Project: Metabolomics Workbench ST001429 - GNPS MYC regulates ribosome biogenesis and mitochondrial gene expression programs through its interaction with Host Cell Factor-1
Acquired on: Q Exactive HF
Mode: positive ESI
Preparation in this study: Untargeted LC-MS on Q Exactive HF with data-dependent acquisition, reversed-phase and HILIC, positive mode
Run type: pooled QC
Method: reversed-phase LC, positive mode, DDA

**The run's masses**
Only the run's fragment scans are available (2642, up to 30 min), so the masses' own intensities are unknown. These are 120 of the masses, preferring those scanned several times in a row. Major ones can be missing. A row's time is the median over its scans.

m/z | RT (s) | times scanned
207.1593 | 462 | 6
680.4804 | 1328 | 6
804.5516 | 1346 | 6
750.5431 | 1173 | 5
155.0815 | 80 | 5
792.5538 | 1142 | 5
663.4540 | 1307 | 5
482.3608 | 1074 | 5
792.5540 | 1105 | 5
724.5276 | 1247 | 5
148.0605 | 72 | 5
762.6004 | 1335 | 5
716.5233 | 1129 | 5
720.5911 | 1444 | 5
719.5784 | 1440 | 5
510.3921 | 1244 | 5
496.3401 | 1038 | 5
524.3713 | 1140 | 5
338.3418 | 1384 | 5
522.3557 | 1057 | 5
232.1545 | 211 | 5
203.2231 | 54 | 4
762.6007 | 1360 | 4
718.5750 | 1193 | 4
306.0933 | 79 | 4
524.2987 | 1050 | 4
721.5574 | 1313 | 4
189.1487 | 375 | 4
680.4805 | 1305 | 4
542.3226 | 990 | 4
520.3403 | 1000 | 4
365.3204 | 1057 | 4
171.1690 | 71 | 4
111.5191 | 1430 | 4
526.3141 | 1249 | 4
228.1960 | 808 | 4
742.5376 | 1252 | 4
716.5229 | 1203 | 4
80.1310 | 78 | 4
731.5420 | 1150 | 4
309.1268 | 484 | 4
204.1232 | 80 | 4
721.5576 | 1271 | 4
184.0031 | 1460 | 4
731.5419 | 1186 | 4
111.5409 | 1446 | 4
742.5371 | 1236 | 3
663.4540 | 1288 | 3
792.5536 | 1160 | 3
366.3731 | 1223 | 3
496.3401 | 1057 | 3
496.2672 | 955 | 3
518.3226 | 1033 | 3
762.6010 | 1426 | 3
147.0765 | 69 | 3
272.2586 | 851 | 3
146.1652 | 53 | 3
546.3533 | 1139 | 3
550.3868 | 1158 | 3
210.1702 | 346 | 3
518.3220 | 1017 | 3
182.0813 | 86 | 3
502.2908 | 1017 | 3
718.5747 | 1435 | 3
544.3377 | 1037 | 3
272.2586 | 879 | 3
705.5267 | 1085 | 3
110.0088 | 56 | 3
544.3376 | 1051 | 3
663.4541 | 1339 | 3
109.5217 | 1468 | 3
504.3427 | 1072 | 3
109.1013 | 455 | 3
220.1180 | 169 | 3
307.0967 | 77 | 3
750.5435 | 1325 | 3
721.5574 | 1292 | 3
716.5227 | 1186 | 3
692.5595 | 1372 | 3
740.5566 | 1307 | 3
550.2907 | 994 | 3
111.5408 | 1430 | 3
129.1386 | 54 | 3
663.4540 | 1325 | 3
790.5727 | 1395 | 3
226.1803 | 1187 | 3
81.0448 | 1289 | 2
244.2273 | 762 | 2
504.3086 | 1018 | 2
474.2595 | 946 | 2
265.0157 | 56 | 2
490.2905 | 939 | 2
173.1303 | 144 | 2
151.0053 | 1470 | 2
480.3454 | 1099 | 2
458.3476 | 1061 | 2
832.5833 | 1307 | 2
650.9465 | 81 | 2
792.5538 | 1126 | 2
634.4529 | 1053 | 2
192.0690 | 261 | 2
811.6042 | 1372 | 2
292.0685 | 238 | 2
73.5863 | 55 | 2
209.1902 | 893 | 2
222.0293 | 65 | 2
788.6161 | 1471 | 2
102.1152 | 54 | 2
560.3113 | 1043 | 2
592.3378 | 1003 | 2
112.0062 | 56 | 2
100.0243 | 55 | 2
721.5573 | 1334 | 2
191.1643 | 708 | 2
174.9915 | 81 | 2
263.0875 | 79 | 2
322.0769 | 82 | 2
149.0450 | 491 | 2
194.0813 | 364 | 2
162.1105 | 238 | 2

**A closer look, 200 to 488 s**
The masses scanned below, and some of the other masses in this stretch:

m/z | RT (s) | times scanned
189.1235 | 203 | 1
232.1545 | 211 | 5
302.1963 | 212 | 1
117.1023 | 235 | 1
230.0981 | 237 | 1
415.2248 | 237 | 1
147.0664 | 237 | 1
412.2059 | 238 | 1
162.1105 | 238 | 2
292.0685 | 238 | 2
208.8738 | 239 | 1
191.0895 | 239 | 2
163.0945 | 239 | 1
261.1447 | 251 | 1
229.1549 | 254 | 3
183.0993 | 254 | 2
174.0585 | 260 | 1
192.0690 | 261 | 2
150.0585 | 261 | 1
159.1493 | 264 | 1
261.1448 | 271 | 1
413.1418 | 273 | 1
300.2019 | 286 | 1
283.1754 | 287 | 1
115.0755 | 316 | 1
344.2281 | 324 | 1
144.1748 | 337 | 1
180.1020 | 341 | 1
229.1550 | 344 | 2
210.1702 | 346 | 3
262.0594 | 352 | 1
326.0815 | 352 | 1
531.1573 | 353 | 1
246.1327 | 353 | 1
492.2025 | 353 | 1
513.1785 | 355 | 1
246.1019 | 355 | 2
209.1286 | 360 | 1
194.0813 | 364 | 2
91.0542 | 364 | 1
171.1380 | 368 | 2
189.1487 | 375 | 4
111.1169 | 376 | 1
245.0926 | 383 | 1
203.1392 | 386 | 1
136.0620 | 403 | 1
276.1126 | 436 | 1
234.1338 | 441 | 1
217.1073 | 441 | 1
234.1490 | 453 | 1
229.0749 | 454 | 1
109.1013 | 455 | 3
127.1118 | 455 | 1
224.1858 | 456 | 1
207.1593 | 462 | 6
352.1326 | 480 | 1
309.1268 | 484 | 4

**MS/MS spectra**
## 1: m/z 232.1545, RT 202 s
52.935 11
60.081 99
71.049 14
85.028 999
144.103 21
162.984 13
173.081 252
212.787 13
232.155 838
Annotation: CAR 4:0, C11H22NO4, [M]+ (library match). Compound class: acylcarnitine.
Assigned peaks: 60.081 C3H10N+ (C8H12O4 lost) | 71.049 C4H7O+ (C7H15NO3 lost) | 85.028 C4H5O2+ (C7H17NO2 lost) | 144.103 C7H14NO2+ (C4H8O2 lost) | 173.081 C8H13O4+ (C3H9N lost) | 232.155 precursor

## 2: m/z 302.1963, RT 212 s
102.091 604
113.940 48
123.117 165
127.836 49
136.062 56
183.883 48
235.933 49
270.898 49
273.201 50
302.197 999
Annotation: Likely formula C15H27NO5 ([M+H]+, ion C15H28NO5+).
Assigned peaks: 102.091 C5H12NO+ | 123.117 C9H15+ (C6H13NO5 lost) | 302.197 precursor
Chance of each structure for C15H27NO5 [M+H]+: CC1(C)CC(OC(=O)CCC(=O)O)CC(C)(C)N1CCO: 0.10 | CCON1C(C)(C)CC(OC(=O)CCC(=O)O)CC1(C)C: 0.04 | none of these: 0.86

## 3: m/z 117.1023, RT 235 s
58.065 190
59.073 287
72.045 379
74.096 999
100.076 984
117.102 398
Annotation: Likely 1,1-diethylurea, CCN(CC)C(N)=O (C5H12N2O, [M+H]+).
Assigned peaks: 58.065 C3H8N+ (C2H5NO lost) | 72.045 C3H6NO+ (C2H7N lost) | 74.096 C4H12N+ (HNCO lost) | 100.076 C5H10NO+ (NH3 lost) | 117.102 precursor
Chance of each structure for C5H12N2O [M+H]+: 1,1-diethylurea, CCN(CC)C(N)=O: 0.74 | none of these: 0.26

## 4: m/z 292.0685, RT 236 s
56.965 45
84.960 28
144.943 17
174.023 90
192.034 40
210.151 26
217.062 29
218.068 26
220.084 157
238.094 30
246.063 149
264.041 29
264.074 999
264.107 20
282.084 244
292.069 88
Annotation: Neutral losses: CO to 264.074, CH2O2 to 246.063.

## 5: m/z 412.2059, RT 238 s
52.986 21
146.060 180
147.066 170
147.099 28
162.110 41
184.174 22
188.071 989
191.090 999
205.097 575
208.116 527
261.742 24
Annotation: Formula candidates: C23H30N3O2S+ 0.37. Small ions: 147.066 C7H7N4+.

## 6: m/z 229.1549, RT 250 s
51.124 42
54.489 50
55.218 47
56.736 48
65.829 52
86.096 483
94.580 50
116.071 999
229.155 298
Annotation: Likely formula C11H20N2O3 ([M+H]+, ion C11H21N2O3+). Class: Carboxylic acids and derivatives.
Assigned peaks: 86.096 C5H12N+ (C6H9NO3 lost) | 116.071 C5H10NO2+ (C6H11NO lost) | 229.155 precursor
Chance of each structure for C11H20N2O3 [M+H]+: H-Ile-Pro-OH, CCC(C)C(N)C(=O)N1CCCC1C(=O)O: 0.29 | Leucylproline, CC(C)CC(N)C(=O)N1CCCC1C(=O)O: 0.17 | none of these: 0.54

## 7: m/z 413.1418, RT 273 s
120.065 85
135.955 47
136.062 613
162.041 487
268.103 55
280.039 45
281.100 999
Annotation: [M+H]+ of C15H20N6O8. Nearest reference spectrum N6-Threonylcarbamoyladenosine, CC(O)C(NC(=O)Nc1ncnc2c1ncn2C1OC(CO)C(O)C1O)C(=O)O; the fit is partial, so an isomer is as likely.
Assigned peaks: 120.065 C4H10NO3+ | 136.062 C5H6N5+ | 162.041 C6H4N5O+ | 268.103 C9H18NO8+ (C6H3N5 lost) | 281.100 C10H13N6O4+ (C5H8O4 lost)

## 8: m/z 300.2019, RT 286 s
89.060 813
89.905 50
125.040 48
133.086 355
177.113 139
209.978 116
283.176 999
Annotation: Hexaethylene glycol, OCCOCCOCCOCCOCCOCCO; C12H26O7, [M+NH4]+. No standard was run. Class: Organooxygen compounds.
Assigned peaks: 89.060 C4H9O2+ | 133.086 C6H13O3+ | 283.176 C12H27O7+ (NH3 lost)
Chance of each structure for C12H26O7 [M+NH4]+: Hexaethylene glycol, OCCOCCOCCOCCOCCOCCO: 0.92 | none of these: 0.08

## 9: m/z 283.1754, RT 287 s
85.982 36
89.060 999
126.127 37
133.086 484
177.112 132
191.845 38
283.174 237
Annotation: Elutes with scan 8, and together they fit one molecule, C12H26O7, as [M+NH4]+ there and [M+H]+ here. Likely Hexaethylene glycol, OCCOCCOCCOCCOCCOCCO (C12H26O7, [M+H]+). Class: Organooxygen compounds.
Assigned peaks: 89.060 C4H9O2+ (C8H18O5 lost) | 133.086 C6H13O3+ (C6H14O4 lost) | 177.112 C8H17O4+ (C4H10O3 lost) | 283.174 precursor
Chance of each structure for C12H26O7 [M+H]+: Hexaethylene glycol, OCCOCCOCCOCCOCCOCCO: 0.83 | none of these: 0.17

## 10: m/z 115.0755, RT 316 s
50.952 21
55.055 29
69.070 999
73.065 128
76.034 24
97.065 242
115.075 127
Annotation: Likely formula C6H10O2 ([M+H]+, ion C6H11O2+). Class: Lactones.
Assigned peaks: 69.070 C5H9+ (CH2O2 lost) | 73.065 C4H9O+ (C2H2O lost) | 97.065 C6H9O+ (H2O lost) | 115.075 precursor

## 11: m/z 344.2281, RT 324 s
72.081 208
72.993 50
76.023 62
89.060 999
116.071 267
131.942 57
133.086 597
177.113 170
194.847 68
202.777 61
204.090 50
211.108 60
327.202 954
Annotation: The ion is C14H34NO8+. Class: Organooxygen compounds.
Assigned peaks: 72.993 C2HO3+ | 89.060 C4H9O2+ | 133.086 C6H13O3+ | 177.113 C8H17O4+ | 327.202 C14H31O8+ (NH3 lost)

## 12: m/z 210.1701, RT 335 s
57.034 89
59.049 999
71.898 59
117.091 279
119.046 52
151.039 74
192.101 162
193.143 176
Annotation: Likely formula C9H20O4 ([M+NH4]+, ion C9H24NO4+). Class: Organooxygen compounds.
Assigned peaks: 57.034 C3H5O+ | 59.049 C3H7O+ | 117.091 C6H13O2+ | 193.143 C9H21O4+ (NH3 lost)
Chance of each structure for C9H20O4 [M+NH4]+: 1-[2-(2-hydroxypropoxy)propoxy]propan-2-ol, CC(O)COCC(C)OCC(C)O: 0.14 | 3-[3-(3-hydroxypropoxy)propoxy]propan-1-ol, OCCCOCCCOCCCO: 0.12 | 2-[2-(2-hydroxypropoxy)propoxy]propan-1-ol, CC(O)COC(C)COC(C)CO: 0.07 | none of these: 0.67

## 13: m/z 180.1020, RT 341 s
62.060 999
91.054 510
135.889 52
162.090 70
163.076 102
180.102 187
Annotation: Likely formula C10H13NO2 ([M+H]+, ion C10H14NO2+). Class: Benzene and substituted derivatives.
Assigned peaks: 62.060 C2H8NO+ (C8H6O lost) | 91.054 C7H7+ (C3H7NO2 lost) | 163.076 C10H11O2+ (NH3 lost) | 180.102 precursor
Chance of each structure for C10H13NO2 [M+H]+: N-(2-hydroxyethyl)-2-phenylacetamide, O=C(Cc1ccccc1)NCCO: 0.36 | 2-aminoethyl 2-phenylacetate, NCCOC(=O)Cc1ccccc1: 0.22 | none of these: 0.42

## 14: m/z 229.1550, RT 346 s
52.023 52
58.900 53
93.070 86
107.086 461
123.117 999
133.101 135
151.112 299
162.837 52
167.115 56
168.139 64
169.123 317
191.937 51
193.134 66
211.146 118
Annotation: Likely formula C11H20N2O3 ([M+H]+, ion C11H21N2O3+).
Assigned peaks: 93.070 C7H9+ (C4H12N2O3 lost) | 107.086 C8H11+ (C3H10N2O3 lost) | 123.117 C9H15+ (C2H6N2O3 lost) | 133.101 C10H13+ | 151.112 C10H15O+ (CH6N2O2 lost) | 168.139 C10H18NO+ (CH3NO2 lost) | 169.123 C10H17O2+ (CH4N2O lost) | 193.134 C11H17N2O+ (2 H2O lost)

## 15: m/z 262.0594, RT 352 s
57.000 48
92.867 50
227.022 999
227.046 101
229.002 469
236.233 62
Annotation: Formula candidates: C6H16NO8S+ 0.13. Neutral losses: H2O + NH3 to 227.022.

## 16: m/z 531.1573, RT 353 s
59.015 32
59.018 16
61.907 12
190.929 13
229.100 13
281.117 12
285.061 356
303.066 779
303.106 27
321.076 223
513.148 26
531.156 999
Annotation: Formula candidates: C20H27N4O13+ 0.49.

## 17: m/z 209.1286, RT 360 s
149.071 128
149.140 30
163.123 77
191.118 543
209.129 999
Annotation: The ion is C11H17N2O2+.
Assigned peaks: 149.071 C8H9N2O+ (C3H8O lost) | 163.123 C10H15N2+ (CH2O2 lost) | 191.118 C11H15N2O+ (H2O lost) | 209.129 precursor

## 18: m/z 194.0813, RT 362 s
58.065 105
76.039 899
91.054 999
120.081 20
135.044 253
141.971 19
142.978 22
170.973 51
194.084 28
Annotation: Phenylacetylglycine, O=C(O)CNC(=O)Cc1ccccc1; C10H11NO3, [M+H]+. No standard was run.
Assigned peaks: 58.065 C3H8N+ (C7H4O3 lost) | 76.039 C2H6NO2+ (C8H6O lost) | 91.054 C7H7+ benzyl/tropylium | 135.044 C8H7O2+ (C2H5NO lost)
Chance of each structure for C10H11NO3 [M+H]+: Phenylacetylglycine, O=C(O)CNC(=O)Cc1ccccc1: 0.93 | none of these: 0.07

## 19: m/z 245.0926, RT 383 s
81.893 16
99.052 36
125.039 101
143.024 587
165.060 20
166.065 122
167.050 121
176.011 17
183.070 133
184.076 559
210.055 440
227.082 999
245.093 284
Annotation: Formula candidates: C13H13N2O3+ 0.87. The first would be C13H12N2O3 as [M+H]+. Assuming C13H13N2O3+: peaks explained: 227.082 C13H11N2O2+, 210.055 C13H8NO2+, 184.076 C12H10NO+, 167.050 C12H7O+, 166.065 C12H8N+. Neutral losses: H2O to 227.082, H2O + NH3 to 210.055.

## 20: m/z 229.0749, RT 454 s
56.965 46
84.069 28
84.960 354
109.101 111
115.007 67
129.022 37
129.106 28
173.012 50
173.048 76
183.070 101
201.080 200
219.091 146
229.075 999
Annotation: Probably not a sample metabolite as such: calcium adduct ion, CaC9H17O4+.

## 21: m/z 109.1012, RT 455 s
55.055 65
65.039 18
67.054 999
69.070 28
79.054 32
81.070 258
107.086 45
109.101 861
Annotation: The ion is C8H13+.
Assigned peaks: 55.055 C4H7+ (C4H6 lost) | 67.054 C5H7+ (C3H6 lost) | 81.070 C6H9+ (C2H4 lost) | 109.101 precursor

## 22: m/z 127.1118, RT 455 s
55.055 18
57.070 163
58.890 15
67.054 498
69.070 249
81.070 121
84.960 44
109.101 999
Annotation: Likely formula C8H14O ([M+H]+, ion C8H15O+).
Assigned peaks: 57.070 C4H9+ (C4H6O lost) | 67.054 C5H7+ (C3H8O lost) | 69.070 C5H9+ (C3H6O lost) | 81.070 C6H9+ (C2H6O lost) | 109.101 C8H13+ (H2O lost)

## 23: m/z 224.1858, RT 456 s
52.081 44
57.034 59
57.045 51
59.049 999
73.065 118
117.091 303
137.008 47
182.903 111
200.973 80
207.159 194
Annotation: Likely formula C10H22O4 ([M+NH4]+, ion C10H26NO4+). Class: Organooxygen compounds.
Assigned peaks: 57.034 C3H5O+ | 59.049 C3H7O+ | 73.065 C4H9O+ | 117.091 C6H13O2+ | 207.159 C10H23O4+ (NH3 lost)
Chance of each structure for C10H22O4 [M+NH4]+: 2-(2-ethoxyethoxy)-1-(2-methoxyethoxy)propane, CCOCCOC(C)COCCOC: 0.07 | COCC(C)OCC(C)OCC(C)O: 0.04 | none of these: 0.89

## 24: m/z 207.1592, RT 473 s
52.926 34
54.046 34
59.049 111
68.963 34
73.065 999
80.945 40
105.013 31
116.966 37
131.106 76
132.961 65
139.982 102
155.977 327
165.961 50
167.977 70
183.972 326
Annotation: Likely formula C10H22O4 ([M+H]+, ion C10H23O4+). Class: Organooxygen compounds.
Assigned peaks: 59.049 C3H7O+ (C7H16O3 lost) | 73.065 C4H9O+ (C6H14O3 lost) | 131.106 C7H15O2+ (C3H8O2 lost)
Chance of each structure for C10H22O4 [M+H]+: COCC(C)OCC(C)OCC(C)O: 0.25 | 3-[3-(3-methoxypropoxy)propoxy]propan-1-ol, COCCCOCCCOCCCO: 0.06 | 2-[2-(2-methoxypropoxy)propoxy]propan-1-ol, COC(C)COC(C)COC(C)CO: 0.06 | none of these: 0.63

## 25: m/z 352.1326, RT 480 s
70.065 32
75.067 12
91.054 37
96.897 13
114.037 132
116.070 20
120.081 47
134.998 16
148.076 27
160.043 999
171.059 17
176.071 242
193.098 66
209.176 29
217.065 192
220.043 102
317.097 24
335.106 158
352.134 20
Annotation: The ion is C16H22N3O4S+.
Assigned peaks: 114.037 C5H8NS+ | 120.081 C8H10N+ | 160.043 C6H10NO2S+ (C10H12N2O2 lost) | 176.071 C10H10NO2+ (C6H12N2O2S lost) | 193.098 C10H13N2O2+ (C6H9NO2S lost) | 217.065 C8H13N2O3S+ (C8H9NO lost) | 220.043 C11H10NO2S+ (C5H12N2O2 lost) | 335.106 C16H19N2O4S+ (NH3 lost) | 352.134 precursor

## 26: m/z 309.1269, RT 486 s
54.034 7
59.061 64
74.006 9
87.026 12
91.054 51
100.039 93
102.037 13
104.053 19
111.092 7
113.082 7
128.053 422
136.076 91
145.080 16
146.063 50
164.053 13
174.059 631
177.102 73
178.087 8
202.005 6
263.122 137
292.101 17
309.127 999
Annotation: The ion is C15H21N2O3S+. Class: Carboxylic acids and derivatives.
Assigned peaks: 59.061 C2H7N2+ | 91.054 C7H7+ | 100.039 C4H6NO2+ | 128.053 C6H10NS+ (C9H11NO3 lost) | 136.076 C8H10NO+ (C7H11NO2S lost) | 146.063 C6H12NOS+ (C9H9NO2 lost) | 174.059 C7H12NO2S+ (C8H9NO lost) | 177.102 C10H13N2O+ (C5H8O2S lost) | 263.122 C14H19N2OS+ (CH2O2 lost) | 309.127 precursor

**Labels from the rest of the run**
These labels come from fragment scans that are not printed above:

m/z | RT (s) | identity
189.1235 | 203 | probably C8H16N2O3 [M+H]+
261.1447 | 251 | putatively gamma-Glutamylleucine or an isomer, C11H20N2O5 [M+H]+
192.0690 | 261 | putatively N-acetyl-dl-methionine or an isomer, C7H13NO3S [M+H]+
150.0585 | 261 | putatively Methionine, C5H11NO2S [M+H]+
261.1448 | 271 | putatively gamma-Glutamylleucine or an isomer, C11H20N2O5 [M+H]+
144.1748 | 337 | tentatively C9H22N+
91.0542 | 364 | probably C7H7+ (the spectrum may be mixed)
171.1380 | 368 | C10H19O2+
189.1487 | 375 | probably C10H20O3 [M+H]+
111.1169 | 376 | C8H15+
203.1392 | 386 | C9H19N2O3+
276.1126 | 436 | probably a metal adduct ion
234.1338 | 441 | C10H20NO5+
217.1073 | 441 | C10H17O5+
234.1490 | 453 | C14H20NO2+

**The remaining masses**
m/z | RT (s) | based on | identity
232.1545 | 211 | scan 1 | putatively CAR 4:0, C11H22NO4 [M]+
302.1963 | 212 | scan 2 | probably C15H27NO5 [M+H]+
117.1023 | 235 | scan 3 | likely 1,1-diethylurea, C5H12N2O [M+H]+, usually a lab contaminant
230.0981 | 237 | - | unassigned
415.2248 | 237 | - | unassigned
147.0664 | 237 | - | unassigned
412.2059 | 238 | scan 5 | unassigned
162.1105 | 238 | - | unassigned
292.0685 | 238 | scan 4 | unassigned
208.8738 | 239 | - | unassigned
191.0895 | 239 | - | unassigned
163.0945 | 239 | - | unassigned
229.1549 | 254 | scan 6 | probably C11H20N2O3 [M+H]+
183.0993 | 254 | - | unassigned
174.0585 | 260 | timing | probably [M+H-H2O]+ of the molecule that gives 192.0690 (putatively N-acetyl-dl-methionine or an isomer)
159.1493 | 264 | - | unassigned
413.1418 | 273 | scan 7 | tentatively N6-Threonylcarbamoyladenosine or an isomer, C15H20N6O8 [M+H]+
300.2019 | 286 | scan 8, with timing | probably [M+NH4]+ of the molecule that gives 283.1754 (likely Hexaethylene glycol), usually a lab contaminant
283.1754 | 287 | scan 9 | likely Hexaethylene glycol, C12H26O7 [M+H]+, usually a lab contaminant
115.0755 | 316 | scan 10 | probably C6H10O2 [M+H]+
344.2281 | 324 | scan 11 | C14H34NO8+
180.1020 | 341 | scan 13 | probably C10H13NO2 [M+H]+
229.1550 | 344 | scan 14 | probably C11H20N2O3 [M+H]+
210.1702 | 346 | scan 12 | probably C9H20O4 [M+NH4]+
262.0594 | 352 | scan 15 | unassigned
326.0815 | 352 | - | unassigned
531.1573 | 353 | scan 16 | unassigned
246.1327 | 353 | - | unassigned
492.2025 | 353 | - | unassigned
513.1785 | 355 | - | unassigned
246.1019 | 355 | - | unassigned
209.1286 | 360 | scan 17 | C11H17N2O2+
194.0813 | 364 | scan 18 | Phenylacetylglycine, C10H11NO3 [M+H]+
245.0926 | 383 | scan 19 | unassigned
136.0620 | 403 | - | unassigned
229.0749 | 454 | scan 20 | probably a calcium adduct ion
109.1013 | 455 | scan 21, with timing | probably [M+H-H2O]+ of the molecule that gives 127.1118 (C8H14O)
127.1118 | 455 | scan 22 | probably C8H14O [M+H]+
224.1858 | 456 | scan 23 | probably C10H22O4 [M+NH4]+
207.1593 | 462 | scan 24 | probably C10H22O4 [M+H]+
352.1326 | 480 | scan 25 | C16H22N3O4S+
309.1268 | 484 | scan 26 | C15H21N2O3S+

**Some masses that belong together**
- At 261 s, 2 masses probably come from one molecule, putatively N-acetyl-dl-methionine or an isomer (C7H13NO3S): 192.0690 [M+H]+ and 174.0585 [M+H-H2O]+.
- At 287 s, 2 masses probably come from one molecule, likely Hexaethylene glycol (C12H26O7), usually a lab contaminant: 283.1754 [M+H]+ and 300.2019 [M+NH4]+.
- At 455 s, 2 masses probably come from one molecule, C8H14O: 127.1118 [M+H]+ and 109.1013 [M+H-H2O]+.